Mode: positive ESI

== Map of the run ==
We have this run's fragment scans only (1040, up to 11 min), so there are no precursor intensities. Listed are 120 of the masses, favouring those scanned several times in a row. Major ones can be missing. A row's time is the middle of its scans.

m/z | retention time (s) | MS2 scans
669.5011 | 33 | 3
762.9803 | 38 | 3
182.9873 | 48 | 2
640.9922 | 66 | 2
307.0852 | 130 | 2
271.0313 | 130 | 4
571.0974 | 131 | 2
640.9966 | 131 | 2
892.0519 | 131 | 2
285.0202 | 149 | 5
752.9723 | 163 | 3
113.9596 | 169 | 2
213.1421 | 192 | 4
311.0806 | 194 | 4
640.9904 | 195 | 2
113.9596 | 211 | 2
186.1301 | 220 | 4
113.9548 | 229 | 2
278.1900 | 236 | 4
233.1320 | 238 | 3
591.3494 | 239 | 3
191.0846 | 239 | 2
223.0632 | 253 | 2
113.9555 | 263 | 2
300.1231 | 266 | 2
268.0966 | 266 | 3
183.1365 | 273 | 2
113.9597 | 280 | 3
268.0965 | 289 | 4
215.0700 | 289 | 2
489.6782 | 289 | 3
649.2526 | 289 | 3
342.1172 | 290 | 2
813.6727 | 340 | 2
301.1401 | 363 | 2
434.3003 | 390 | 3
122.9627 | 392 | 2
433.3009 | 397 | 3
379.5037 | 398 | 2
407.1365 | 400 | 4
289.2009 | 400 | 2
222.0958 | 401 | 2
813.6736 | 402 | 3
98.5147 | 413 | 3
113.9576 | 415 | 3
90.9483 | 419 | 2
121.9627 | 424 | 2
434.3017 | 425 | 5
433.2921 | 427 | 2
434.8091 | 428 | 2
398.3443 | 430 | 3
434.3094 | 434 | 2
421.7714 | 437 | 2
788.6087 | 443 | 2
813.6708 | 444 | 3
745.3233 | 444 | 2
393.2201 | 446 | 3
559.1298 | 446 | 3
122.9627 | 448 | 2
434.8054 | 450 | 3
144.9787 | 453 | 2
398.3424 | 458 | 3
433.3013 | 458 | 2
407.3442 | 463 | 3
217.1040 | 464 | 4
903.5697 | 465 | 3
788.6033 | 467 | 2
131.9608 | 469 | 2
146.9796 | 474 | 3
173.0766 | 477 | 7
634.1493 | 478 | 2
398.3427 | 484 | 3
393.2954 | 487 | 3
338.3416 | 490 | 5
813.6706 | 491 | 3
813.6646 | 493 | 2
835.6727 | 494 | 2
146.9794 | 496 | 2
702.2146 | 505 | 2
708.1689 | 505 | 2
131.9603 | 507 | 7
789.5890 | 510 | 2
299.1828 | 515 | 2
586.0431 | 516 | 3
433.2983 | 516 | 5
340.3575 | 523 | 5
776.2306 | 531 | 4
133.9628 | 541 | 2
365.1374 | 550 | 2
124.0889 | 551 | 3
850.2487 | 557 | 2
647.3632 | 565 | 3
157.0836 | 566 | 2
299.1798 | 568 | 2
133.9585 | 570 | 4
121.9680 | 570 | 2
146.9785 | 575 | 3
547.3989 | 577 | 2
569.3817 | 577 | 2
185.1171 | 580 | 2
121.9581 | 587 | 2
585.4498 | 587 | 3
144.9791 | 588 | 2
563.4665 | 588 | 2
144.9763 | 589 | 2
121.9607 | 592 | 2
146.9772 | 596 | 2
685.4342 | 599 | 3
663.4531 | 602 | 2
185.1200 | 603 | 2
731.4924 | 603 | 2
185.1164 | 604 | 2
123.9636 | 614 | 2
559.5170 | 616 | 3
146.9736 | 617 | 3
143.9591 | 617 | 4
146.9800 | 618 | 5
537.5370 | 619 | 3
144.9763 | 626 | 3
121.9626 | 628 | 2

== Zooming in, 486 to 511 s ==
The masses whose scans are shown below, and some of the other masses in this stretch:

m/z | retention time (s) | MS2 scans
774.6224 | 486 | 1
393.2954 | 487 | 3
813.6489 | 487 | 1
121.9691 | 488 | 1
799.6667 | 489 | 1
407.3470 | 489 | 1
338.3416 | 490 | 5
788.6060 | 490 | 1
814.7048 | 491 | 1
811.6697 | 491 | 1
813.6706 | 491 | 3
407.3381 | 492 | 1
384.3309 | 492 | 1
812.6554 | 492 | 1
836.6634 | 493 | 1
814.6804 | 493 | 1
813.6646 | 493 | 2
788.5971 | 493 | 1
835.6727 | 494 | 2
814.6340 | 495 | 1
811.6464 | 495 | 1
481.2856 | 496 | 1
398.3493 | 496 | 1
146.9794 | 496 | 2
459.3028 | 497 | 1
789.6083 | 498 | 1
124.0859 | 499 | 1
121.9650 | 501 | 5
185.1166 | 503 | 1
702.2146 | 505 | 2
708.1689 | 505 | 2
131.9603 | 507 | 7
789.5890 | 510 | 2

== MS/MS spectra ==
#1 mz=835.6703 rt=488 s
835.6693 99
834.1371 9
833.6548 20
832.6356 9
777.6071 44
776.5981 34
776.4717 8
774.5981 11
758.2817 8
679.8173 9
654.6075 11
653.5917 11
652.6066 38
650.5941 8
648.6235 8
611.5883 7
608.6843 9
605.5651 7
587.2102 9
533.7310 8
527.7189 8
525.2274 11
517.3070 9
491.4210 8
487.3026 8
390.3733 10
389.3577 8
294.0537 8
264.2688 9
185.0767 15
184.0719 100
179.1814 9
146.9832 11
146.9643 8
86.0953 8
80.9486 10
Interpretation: Composition C47H93N2NaO6P+; not identified further. Another ion of the same compound would help confirm this.

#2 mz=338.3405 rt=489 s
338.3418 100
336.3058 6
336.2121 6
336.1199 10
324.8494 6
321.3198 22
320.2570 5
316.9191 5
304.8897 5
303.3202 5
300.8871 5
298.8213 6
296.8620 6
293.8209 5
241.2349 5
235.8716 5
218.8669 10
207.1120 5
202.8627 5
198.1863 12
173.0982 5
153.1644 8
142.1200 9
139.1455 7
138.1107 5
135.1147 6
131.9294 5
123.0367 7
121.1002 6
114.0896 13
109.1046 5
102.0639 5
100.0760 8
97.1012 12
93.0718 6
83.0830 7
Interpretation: Composition C22H44NO+; not identified further. A better scan would help confirm this.

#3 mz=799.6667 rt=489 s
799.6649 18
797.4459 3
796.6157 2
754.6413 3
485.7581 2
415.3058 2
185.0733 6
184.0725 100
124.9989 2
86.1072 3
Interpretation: Lipid: SM 41:2;O2 (C46H91N2O6P, [M+H]+).

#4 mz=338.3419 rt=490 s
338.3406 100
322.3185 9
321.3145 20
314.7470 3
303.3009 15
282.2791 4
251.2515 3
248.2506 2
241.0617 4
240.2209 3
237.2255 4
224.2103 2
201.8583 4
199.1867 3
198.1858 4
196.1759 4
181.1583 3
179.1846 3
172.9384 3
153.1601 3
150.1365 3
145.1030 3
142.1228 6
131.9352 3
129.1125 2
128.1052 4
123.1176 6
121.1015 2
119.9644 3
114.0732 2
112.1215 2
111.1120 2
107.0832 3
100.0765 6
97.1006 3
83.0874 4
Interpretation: Likely the lipid FA 22:1 amide (C22H43NO, [M+H]+).

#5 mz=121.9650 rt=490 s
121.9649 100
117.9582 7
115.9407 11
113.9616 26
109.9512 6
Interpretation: Likely inorganic or metal-containing ion.

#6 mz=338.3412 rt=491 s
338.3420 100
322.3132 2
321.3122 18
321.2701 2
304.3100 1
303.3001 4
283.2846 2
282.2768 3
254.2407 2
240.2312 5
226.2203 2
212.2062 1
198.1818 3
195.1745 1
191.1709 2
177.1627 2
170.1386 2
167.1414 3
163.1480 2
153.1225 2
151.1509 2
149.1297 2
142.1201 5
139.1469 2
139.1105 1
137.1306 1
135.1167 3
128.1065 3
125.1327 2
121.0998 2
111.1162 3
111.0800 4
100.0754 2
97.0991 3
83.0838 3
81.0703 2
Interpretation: Composition C22H44NO+; not identified further.

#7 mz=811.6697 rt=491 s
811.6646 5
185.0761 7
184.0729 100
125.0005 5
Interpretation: Fragments are those of a sphingomyelin. Mass fits SM 42:3;O2, C47H91N2O6P, as [M+H]+. Sum composition; the individual chains are not resolved.

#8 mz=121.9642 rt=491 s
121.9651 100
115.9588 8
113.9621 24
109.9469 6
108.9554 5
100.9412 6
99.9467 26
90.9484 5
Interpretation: Likely inorganic or metal-containing ion.

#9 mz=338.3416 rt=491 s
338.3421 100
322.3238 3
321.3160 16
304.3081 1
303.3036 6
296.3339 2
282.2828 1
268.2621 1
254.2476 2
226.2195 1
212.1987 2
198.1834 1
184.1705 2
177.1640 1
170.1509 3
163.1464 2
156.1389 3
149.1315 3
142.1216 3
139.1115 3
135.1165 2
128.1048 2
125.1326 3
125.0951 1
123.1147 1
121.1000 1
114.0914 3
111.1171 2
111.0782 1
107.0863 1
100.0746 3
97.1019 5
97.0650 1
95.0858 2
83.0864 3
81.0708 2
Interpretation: Assigned product ions: 321.3160 C22H41O+, 303.3036 C22H39+, 114.0914 C6H12NO+, 97.1019 C7H13+. Tentatively the lipid FA 22:1 amide (C22H43NO, [M+H]+).

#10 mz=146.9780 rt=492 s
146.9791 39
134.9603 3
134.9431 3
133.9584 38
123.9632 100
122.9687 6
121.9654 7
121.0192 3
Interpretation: Likely inorganic or metal-containing ion.

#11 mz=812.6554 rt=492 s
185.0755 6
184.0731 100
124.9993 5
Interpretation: Fragments: 184.0731 C5H15NO4P+, 124.9993 C2H6O4P+. Ion formula probably C47H91NO7P+.

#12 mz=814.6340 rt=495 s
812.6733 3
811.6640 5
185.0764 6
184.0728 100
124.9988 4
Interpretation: PC 38:2, C46H88NO8P, [M+H]+; phosphatidylcholine by its class-specific fragments. Only the total of carbons and double bonds is known.

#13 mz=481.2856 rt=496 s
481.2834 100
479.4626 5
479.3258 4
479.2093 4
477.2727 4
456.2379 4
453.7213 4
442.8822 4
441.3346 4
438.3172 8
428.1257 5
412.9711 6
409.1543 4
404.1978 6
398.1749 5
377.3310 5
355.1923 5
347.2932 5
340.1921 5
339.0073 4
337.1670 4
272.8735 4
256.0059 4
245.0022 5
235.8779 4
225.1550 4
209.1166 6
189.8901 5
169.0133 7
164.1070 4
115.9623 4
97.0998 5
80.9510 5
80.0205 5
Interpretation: Ion formula probably C28H43NaO3P+. Another ion of the same compound would help confirm this.

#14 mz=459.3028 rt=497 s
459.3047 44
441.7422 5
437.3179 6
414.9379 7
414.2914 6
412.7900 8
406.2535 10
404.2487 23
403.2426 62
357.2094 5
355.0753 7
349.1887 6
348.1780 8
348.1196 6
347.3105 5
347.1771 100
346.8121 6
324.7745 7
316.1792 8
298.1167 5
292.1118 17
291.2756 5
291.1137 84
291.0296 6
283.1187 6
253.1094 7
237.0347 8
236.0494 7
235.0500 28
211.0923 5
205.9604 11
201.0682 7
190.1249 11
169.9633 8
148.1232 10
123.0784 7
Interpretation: Ion formula probably C28H44O3P+. A better scan would help confirm this.

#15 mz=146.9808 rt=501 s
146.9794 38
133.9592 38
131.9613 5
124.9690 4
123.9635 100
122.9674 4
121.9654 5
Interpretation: Likely inorganic or metal-containing ion.

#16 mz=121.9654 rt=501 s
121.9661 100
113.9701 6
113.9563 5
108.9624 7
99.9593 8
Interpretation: Likely inorganic or metal-containing ion.

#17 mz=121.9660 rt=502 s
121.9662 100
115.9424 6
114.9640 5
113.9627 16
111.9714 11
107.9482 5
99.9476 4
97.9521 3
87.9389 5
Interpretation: Likely inorganic or metal-containing ion.

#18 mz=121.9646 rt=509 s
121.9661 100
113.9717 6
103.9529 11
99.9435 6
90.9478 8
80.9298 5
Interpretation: Likely inorganic or metal-containing ion.

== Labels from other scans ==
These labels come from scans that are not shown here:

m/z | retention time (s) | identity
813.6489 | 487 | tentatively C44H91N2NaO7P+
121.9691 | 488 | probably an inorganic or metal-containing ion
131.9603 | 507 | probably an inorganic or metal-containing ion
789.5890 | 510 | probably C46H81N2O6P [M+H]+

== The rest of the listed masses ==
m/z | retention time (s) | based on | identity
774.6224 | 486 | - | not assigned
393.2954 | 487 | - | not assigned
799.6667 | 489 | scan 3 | SM 41:2;O2, C46H91N2O6P [M+H]+
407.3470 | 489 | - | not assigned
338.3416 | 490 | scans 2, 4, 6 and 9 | likely FA 22:1 amide, C22H43NO [M+H]+, usually a lab contaminant
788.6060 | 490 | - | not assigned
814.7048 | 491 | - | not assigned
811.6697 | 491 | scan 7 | SM 42:3;O2, C47H91N2O6P [M+H]+
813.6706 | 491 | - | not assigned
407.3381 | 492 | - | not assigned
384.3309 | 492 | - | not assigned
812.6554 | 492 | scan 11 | tentatively C47H91NO7P+
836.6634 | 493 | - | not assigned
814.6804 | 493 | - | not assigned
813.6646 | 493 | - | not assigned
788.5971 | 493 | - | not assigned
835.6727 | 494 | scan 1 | probably C47H93N2NaO6P+
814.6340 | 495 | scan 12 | PC 38:2, C46H88NO8P [M+H]+
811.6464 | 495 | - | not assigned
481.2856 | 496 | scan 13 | tentatively C28H43NaO3P+
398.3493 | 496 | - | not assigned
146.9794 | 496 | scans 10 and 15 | probably an inorganic or metal-containing ion
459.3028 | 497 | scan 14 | tentatively C28H44O3P+
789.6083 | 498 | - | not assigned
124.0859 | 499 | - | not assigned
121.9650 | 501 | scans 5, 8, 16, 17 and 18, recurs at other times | probably an inorganic or metal-containing ion (perhaps background, or a peak's tail)
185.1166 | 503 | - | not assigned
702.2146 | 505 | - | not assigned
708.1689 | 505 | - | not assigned